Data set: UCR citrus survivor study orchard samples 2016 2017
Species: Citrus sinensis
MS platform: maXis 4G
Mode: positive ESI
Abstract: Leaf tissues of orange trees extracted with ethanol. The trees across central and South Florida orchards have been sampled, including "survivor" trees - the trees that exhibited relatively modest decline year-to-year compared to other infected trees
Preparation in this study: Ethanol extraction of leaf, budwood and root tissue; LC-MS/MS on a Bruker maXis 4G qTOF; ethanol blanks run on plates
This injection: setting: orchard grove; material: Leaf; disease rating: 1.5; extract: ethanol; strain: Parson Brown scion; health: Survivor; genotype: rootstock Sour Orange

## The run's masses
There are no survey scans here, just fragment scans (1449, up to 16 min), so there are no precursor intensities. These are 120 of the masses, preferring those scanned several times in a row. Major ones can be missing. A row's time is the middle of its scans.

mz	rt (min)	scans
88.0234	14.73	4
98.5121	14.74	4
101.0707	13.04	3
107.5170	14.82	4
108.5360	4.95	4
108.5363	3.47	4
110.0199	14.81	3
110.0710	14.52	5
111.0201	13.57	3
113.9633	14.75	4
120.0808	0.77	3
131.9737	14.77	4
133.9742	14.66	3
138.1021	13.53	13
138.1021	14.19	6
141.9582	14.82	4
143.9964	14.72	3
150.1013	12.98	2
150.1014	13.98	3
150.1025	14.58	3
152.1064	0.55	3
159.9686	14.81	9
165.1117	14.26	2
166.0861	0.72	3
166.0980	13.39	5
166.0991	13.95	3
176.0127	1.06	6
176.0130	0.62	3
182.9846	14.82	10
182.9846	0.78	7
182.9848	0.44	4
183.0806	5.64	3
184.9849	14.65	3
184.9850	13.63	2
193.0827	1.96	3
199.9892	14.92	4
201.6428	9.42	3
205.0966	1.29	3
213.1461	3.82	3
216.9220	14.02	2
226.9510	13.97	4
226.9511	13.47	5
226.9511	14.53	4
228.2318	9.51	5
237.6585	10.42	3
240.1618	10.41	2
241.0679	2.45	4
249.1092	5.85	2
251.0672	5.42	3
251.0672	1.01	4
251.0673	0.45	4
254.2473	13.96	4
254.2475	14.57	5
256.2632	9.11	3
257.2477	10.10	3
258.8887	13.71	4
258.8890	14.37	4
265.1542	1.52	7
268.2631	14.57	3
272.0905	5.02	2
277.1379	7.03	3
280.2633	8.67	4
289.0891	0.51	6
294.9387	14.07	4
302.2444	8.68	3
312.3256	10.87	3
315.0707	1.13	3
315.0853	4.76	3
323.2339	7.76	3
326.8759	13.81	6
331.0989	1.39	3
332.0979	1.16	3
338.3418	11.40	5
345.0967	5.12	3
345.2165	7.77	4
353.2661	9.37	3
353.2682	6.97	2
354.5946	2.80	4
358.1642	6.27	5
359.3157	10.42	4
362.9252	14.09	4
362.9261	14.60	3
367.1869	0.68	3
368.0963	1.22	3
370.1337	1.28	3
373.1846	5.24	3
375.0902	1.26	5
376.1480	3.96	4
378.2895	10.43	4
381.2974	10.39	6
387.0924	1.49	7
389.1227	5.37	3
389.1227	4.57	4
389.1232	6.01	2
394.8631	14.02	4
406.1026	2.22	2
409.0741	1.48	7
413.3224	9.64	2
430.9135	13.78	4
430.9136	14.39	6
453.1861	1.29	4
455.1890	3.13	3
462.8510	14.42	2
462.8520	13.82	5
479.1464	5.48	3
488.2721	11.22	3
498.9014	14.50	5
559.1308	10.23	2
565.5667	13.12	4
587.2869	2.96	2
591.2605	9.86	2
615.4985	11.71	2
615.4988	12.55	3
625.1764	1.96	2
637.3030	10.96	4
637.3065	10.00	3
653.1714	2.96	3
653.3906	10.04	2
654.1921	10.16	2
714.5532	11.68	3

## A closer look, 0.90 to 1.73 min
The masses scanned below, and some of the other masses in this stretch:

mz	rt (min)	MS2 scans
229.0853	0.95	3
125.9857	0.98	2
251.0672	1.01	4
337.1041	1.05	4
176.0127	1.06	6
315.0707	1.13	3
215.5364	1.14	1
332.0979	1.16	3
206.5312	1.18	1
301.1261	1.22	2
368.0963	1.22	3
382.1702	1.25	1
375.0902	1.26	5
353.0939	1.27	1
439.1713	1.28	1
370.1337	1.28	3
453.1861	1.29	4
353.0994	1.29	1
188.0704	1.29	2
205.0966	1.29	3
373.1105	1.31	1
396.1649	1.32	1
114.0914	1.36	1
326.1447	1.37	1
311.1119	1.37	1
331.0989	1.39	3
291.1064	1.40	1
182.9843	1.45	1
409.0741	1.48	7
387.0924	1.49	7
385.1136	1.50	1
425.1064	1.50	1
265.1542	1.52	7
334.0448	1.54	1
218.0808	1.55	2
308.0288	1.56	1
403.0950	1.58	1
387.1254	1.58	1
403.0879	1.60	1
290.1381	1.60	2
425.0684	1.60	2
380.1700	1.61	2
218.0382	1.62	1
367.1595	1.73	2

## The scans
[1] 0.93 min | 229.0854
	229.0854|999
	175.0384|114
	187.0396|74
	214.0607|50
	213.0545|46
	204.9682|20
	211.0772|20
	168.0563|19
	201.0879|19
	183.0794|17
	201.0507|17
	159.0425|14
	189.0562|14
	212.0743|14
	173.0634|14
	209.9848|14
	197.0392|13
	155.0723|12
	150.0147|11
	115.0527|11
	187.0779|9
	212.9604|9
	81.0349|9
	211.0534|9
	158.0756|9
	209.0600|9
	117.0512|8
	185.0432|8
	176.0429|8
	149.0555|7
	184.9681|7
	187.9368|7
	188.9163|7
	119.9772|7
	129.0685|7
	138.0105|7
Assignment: The ion is C14H13O3+.
Annotated peaks: 115.0527: C9H7+ loss of C5H6O3; 129.0685: C10H9+ loss of C4H4O3; 159.0425: C10H7O2+ loss of C4H6O; 175.0384: C10H7O3+ loss of C4H6; 183.0794: C13H11O+ loss of CH2O2; 187.0396: C11H7O3+ loss of C3H6; 213.0545: C13H9O3+ loss of CH4; 229.0854: C14H13O3+ precursor
Ranked candidates: Seselin, CC1(C)C=Cc2c(ccc3ccc(=O)oc23)O1 as [M+H]+, p=0.09; 2,2-dimethylpyrano[2,3-b]chromen-5-one, CC1(C)C=Cc2c(oc3ccccc3c2=O)O1 as [M+H]+, p=0.06; Marmesin, CC(C)(O)C1Cc2cc3ccc(=O)oc3cc2O1 as [M+H-H2O]+, p=0.05; angenomalin, C=C(C)C1Cc2c(ccc3ccc(=O)oc23)O1 as [M+H]+, p=0.03; something else, p=0.77

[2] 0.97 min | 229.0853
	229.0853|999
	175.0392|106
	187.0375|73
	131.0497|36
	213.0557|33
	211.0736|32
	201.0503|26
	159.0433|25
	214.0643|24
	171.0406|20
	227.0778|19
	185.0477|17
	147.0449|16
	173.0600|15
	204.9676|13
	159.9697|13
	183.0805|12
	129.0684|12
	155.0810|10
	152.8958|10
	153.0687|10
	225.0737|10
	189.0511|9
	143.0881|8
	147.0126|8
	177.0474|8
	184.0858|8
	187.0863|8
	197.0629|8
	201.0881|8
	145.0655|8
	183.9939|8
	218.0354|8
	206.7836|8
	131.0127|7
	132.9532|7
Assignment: The ion is C14H13O3+.
Annotated peaks: 129.0684: C10H9+ loss of C4H4O3; 131.0497: C9H7O+ loss of C5H6O2; 145.0655: C10H9O+ loss of C4H4O2; 147.0449: C9H7O2+ loss of C5H6O; 153.0687: C12H9+ loss of C2H4O3; 159.0433: C10H7O2+ loss of C4H6O; 173.0600: C11H9O2+ loss of C3H4O; 175.0392: C10H7O3+ loss of C4H6; 183.0805: C13H11O+ loss of CH2O2; 187.0375: C11H7O3+ loss of C3H6; 211.0736: C14H11O2+ loss of H2O; 213.0557: C13H9O3+ loss of CH4; 229.0853: C14H13O3+ precursor

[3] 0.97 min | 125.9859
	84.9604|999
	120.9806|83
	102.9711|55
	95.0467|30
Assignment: Probably not a sample metabolite as such: calcium adduct ion, CaC3H4NO2+.

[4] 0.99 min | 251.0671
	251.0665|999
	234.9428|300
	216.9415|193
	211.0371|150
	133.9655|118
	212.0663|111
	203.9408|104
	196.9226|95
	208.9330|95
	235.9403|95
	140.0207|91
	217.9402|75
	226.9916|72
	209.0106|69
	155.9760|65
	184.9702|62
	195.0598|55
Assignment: The ion is C14H12NaO3+. Another ion of the same compound would help confirm this.

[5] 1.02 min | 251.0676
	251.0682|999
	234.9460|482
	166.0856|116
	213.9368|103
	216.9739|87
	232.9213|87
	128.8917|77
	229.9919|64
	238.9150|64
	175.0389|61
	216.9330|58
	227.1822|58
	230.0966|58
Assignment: The ion is C14H12NaO3+. Another ion of the same compound would help confirm this.

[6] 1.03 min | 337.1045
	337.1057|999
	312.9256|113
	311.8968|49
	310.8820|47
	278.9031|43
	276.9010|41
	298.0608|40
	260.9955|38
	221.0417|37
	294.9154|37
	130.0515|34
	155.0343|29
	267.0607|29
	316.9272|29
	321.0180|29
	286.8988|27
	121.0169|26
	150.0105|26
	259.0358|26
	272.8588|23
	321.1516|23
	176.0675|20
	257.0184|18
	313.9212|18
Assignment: Ion formula probably C18H18NaO5+. A better scan would help confirm this.

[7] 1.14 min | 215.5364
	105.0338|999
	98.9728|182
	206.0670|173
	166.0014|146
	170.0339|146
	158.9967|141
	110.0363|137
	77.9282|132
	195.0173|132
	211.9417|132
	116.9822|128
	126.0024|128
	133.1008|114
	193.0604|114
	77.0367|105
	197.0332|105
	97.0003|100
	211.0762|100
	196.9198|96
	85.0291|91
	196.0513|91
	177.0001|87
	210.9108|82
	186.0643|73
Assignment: Formula: undetermined. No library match.

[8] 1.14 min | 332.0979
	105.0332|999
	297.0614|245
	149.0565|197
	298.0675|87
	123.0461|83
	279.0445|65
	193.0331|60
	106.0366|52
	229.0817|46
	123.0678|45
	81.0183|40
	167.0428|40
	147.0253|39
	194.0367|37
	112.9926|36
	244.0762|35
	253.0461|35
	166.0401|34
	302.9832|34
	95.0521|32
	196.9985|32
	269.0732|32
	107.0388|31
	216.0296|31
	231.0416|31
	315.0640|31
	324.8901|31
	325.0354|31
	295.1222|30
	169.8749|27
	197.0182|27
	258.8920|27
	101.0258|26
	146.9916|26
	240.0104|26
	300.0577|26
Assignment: Ion C13H18NO9+, likely [M+NH4]+ of C13H14O9; structure open.
Annotated peaks: 105.0332: C7H5O+; 193.0331: C6H9O7+ loss of C7H9NO2; 297.0614: C13H13O8+ loss of H2O + NH3
Ranked candidates for C13H14O9 [M+NH4]+: 2-benzoyloxy-3,4,5-trihydroxyhexanedioic acid, O=C(OC(C(=O)O)C(O)C(O)C(O)C(=O)O)c1ccccc1, p=0.50; O=C(OC(C(O)C(=O)O)C(O)C(O)C(=O)O)c1ccccc1 (in silico), p=0.04; something else, p=0.46

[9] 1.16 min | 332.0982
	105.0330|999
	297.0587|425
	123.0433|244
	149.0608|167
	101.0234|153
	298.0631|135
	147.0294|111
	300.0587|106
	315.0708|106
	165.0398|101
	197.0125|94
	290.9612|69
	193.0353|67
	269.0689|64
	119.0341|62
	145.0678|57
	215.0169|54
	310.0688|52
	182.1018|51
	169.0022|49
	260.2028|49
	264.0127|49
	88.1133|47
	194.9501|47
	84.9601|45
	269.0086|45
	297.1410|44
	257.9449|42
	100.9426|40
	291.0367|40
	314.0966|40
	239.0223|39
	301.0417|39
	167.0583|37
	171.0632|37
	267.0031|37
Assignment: Ion C13H18NO9+, likely [M+NH4]+ of C13H14O9; structure open.
Annotated peaks: 101.0234: C4H5O3+; 105.0330: C7H5O+; 119.0341: C4H7O4+; 123.0433: C7H7O2+; 147.0294: C5H7O5+ loss of C8H11NO4; 149.0608: C9H9O2+ loss of C4H9NO7; 165.0398: C5H9O6+ loss of C8H9NO3; 193.0353: C6H9O7+ loss of C7H9NO2; 215.0169: C8H7O7+ loss of C5H11NO2; 297.0587: C13H13O8+ loss of H2O + NH3; 315.0708: C13H15O9+ loss of NH3
Ranked candidates for C13H14O9 [M+NH4]+: 2-benzoyloxy-3,4,5-trihydroxyhexanedioic acid, O=C(OC(C(=O)O)C(O)C(O)C(O)C(=O)O)c1ccccc1, p=0.50; O=C(OC(C(O)C(=O)O)C(O)C(O)C(=O)O)c1ccccc1 (in silico), p=0.04; something else, p=0.46

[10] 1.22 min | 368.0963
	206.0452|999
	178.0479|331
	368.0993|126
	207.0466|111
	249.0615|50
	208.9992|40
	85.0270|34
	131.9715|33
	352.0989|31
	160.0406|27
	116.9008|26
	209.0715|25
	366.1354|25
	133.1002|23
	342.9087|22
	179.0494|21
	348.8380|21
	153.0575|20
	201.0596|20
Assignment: Ion C16H18NO9+, likely [M+H]+ of C16H17NO9; structure open.
Annotated peaks: 206.0452: C10H8NO4+ loss of C6H10O5; 249.0615: C9H13O8+ loss of C7H5NO; 368.0993: C16H18NO9+ precursor
Ranked candidates for C16H17NO9 [M+H]+: Xanthurenate-8-O-glucoside, O=C(O)c1cc(O)c2cccc(OC3OC(CO)C(O)C(O)C3O)c2n1, p=0.19; O=C(O)c1cc(OC2OC(CO)C(O)C(O)C2O)c2cccc(O)c2n1, p=0.03; something else, p=0.78

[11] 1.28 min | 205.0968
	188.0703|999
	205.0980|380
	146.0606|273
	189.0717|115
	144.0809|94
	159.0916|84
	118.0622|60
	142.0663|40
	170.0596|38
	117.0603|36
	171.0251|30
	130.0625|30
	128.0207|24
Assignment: Level 2: Tryptophan | C11H12N2O2 | [M+H]+ | NC(Cc1c[nH]c2ccccc12)C(=O)O The isomer O=C(O)CNCc1c[nH]c2ccccc12 fits about as well.
Annotated peaks: 142.0663: C10H8N+ loss of CH5NO2; 144.0809: C10H10N+ loss of CH3NO2; 146.0606: C9H8NO+ loss of C2H5NO; 159.0916: C10H11N2+ loss of CH2O2; 170.0596: C11H8NO+ loss of H2O + NH3; 188.0703: C11H10NO2+ loss of NH3; 205.0980: C11H13N2O2+ precursor

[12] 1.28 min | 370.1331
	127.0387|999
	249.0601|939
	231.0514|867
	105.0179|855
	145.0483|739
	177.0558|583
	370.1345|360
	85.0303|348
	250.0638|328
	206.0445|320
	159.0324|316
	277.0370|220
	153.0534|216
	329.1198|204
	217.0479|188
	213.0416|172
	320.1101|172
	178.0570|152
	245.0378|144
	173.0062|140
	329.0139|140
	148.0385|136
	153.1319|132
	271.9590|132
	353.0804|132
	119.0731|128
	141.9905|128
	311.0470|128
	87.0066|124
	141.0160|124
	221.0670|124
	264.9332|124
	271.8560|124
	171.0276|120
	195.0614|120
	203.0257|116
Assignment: The ion is C13H24NO11+.
Annotated peaks: 87.0066: C3H3O3+; 105.0179: C3H5O4+; 127.0387: C6H7O3+; 145.0483: C6H9O4+; 153.0534: C8H9O3+; 171.0276: C7H7O5+; 177.0558: C10H9O3+; 206.0445: C10H8NO4+; 221.0670: C8H13O7+ loss of C5H11NO4; 249.0601: C9H13O8+ loss of C4H11NO3; 370.1345: C13H24NO11+ precursor

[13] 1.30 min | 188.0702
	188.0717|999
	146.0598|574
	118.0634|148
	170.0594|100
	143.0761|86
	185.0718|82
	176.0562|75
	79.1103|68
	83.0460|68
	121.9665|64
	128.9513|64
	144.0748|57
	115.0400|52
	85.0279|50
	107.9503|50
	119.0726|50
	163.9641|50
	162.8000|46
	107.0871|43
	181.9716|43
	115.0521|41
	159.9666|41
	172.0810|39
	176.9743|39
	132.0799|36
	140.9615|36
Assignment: Elutes with scan 11, and the two masses fit one molecule, C11H12N2O2, as [M+H]+ there and [M+H-NH3]+ here. The ion is then C11H10NO2+.
Annotated peaks: 85.0279: C4H5O2+ loss of C7H5N; 132.0799: C9H10N+ loss of C2O2; 146.0598: C9H8NO+ loss of C2H2O; 170.0594: C11H8NO+ loss of H2O; 188.0717: C11H10NO2+ precursor

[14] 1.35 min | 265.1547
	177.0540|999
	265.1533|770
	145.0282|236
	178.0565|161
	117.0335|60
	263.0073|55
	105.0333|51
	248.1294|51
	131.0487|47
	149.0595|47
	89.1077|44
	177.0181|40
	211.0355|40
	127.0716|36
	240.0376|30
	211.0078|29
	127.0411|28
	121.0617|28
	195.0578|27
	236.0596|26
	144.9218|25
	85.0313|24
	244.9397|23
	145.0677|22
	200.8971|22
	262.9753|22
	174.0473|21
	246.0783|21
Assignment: [M+H]+ of C14H20N2O3. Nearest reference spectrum Feruloylputrescine, COc1cc(C=CC(=O)NCCCCN)ccc1O; the fit is partial, so an isomer is as likely.
Annotated peaks: 89.1077: C4H13N2+ loss of C10H8O3; 105.0333: C7H5O+ loss of C7H16N2O2; 117.0335: C8H5O+ loss of C6H16N2O2; 145.0282: C9H5O2+; 149.0595: C9H9O2+ loss of C5H12N2O; 177.0540: C10H9O3+ loss of C4H12N2; 248.1294: C14H18NO3+ loss of NH3; 265.1533: C14H21N2O3+ precursor

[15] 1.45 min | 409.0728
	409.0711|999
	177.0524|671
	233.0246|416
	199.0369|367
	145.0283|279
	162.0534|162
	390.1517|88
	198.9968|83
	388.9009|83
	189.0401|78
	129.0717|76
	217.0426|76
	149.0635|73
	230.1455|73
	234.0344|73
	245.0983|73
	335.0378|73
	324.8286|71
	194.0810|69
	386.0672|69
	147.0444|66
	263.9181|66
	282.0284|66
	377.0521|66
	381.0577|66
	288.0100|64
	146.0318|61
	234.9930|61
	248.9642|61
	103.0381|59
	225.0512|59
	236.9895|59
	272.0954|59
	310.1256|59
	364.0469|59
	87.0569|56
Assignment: [M+Na]+ of C16H18O11, probably O-Feruloylgalactaric acid, COc1cc(C=CC(=O)OC(C(=O)O)C(O)C(O)C(O)C(=O)O)ccc1O. Likely class: Organooxygen compounds. A better scan would help confirm this.
Annotated peaks: 103.0381: C4H7O3+; 145.0283: C9H5O2+; 147.0444: C9H7O2+ coumaroyl acylium; 177.0524: C8H10NaO3+; 189.0401: C7H9O6+; 199.0369: C10H8NaO3+; 225.0512: C12H10NaO3+ loss of C4H8O8; 236.9895: C6H5O10+ loss of C10H13NaO; 409.0711: C16H18NaO11+ precursor
Ranked candidates for C16H18O11 [M+Na]+: O-Feruloylgalactaric acid, COc1cc(C=CC(=O)OC(C(=O)O)C(O)C(O)C(O)C(=O)O)ccc1O, p=0.80; something else, p=0.20

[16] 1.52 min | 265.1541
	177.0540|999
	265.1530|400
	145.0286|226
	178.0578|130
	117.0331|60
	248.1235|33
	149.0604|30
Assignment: Putatively Feruloylputrescine (C14H20N2O3, [M+H]+): COc1cc(C=CC(=O)NCCCCN)ccc1O.
Annotated peaks: 117.0331: C8H5O+ loss of C6H16N2O2; 145.0286: C9H5O2+; 149.0604: C9H9O2+ (piece *C=Cc1ccc(O)c(OC)c1); 177.0540: C10H9O3+ feruloyl acylium; 265.1530: C14H21N2O3+ precursor

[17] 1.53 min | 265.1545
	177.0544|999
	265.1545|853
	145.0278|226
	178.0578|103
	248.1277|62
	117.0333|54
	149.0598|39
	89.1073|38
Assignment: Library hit: Feruloylputrescine; C14H20N2O3; [M+H]+; COc1cc(C=CC(=O)NCCCCN)ccc1O.
Annotated peaks: 89.1073: C4H13N2+ (piece *NCCCCN); 117.0333: C8H5O+ loss of C6H16N2O2; 145.0278: C9H5O2+; 149.0598: C9H9O2+ (piece *C=Cc1ccc(O)c(OC)c1); 177.0544: C10H9O3+ feruloyl acylium; 248.1277: C14H18NO3+ loss of NH3; 265.1545: C14H21N2O3+ precursor

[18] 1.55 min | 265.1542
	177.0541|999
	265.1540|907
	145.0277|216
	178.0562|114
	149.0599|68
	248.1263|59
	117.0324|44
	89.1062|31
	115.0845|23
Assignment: [M+H]+, C14H20N2O3, COc1cc(C=CC(=O)NCCCCN)ccc1O, Feruloylputrescine [level 2].
Annotated peaks: 89.1062: C4H13N2+ (piece *NCCCCN); 117.0324: C8H5O+ loss of C6H16N2O2; 145.0277: C9H5O2+; 149.0599: C9H9O2+ (piece *C=Cc1ccc(O)c(OC)c1); 177.0541: C10H9O3+ feruloyl acylium; 248.1263: C14H18NO3+ loss of NH3; 265.1540: C14H21N2O3+ precursor

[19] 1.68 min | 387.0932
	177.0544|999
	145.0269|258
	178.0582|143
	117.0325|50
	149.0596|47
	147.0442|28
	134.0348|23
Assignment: This mass peaks at the same time as that of scan 15, and the two masses fit one molecule, C16H18O11, as [M+Na]+ there and [M+H]+ here. [M+H]+ of C16H18O11; best candidate, uncertain: O-Feruloylgalactaric acid, COc1cc(C=CC(=O)OC(C(=O)O)C(O)C(O)C(O)C(=O)O)ccc1O.
Annotated peaks: 117.0325: C8H5O+; 145.0269: C9H5O2+; 149.0596: C9H9O2+; 177.0544: C10H9O3+
Ranked candidates for C16H18O11 [M+H]+: O-Feruloylgalactaric acid, COc1cc(C=CC(=O)OC(C(=O)O)C(O)C(O)C(O)C(=O)O)ccc1O, p=0.50; something else, p=0.50

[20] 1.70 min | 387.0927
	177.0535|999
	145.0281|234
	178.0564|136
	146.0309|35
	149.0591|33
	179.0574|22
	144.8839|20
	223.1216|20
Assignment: This mass peaks at the same time as that of scan 15, and together they fit one molecule, C16H18O11, as [M+Na]+ there and [M+H]+ here. So this ion is probably C16H19O11+.
Annotated peaks: 145.0281: C9H5O2+; 177.0535: C10H9O3+

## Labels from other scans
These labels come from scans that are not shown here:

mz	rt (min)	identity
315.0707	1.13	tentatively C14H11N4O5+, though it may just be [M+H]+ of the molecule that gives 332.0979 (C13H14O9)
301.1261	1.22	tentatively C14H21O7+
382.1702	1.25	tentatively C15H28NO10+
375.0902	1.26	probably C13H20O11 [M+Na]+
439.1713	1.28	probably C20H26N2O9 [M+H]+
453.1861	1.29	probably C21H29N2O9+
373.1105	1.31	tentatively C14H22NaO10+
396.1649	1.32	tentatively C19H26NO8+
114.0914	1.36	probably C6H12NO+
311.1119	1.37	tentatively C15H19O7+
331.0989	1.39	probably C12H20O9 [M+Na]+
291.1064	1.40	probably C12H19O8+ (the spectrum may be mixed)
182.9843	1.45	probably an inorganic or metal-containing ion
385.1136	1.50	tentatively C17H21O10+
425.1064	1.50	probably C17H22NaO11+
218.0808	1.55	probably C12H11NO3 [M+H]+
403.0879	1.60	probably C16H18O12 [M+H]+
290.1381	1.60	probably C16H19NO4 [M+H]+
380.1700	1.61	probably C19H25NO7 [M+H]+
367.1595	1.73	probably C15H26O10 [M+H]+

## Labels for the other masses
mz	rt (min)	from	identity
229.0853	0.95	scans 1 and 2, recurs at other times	C14H13O3+ (perhaps background, or a peak's tail)
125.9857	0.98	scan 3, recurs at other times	probably a calcium adduct ion (perhaps background, or a peak's tail)
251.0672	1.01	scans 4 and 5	probably C14H12NaO3+
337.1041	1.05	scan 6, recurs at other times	tentatively C18H18NaO5+ (perhaps background, or a peak's tail)
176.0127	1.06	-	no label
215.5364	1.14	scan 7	no label
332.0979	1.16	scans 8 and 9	probably C13H14O9 [M+NH4]+
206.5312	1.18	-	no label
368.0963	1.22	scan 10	probably C16H17NO9 [M+H]+
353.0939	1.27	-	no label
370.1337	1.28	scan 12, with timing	probably [M+NH4]+ of the molecule that gives 375.0902 (C13H20O11)
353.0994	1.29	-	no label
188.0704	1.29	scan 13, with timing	probably [M+H-NH3]+ of the molecule that gives 205.0966 (putatively Tryptophan or an isomer)
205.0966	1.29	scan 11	putatively Tryptophan or an isomer, C11H12N2O2 [M+H]+
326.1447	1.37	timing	probably [M+NH4]+ of the molecule that gives 331.0989 (C12H20O9)
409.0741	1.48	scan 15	likely O-Feruloylgalactaric acid, C16H18O11 [M+Na]+
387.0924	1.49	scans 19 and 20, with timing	probably [M+H]+ of the molecule that gives 409.0741 (likely O-Feruloylgalactaric acid)
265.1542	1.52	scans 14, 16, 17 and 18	putatively Feruloylputrescine, C14H20N2O3 [M+H]+
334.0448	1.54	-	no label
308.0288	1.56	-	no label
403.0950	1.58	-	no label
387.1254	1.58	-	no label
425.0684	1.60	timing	probably [M+Na]+ of the molecule that gives 403.0879 (C16H18O12)
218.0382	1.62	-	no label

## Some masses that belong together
- At 1.26 min, 2 masses probably come from one molecule, C13H20O11: 375.0902 [M+Na]+ and 370.1337 [M+NH4]+.
- At 1.29 min, 2 masses probably come from one molecule, putatively Tryptophan or an isomer (C11H12N2O2): 205.0966 [M+H]+ and 188.0704 [M+H-NH3]+.
- At 1.39 min, 2 masses probably come from one molecule, C12H20O9: 331.0989 [M+Na]+ and 326.1447 [M+NH4]+.
- At 1.48 min, 2 masses probably come from one molecule, likely O-Feruloylgalactaric acid (C16H18O11): 409.0741 [M+Na]+ and 387.0924 [M+H]+.
- At 1.60 min, 2 masses probably come from one molecule, C16H18O12: 403.0879 [M+H]+ and 425.0684 [M+Na]+.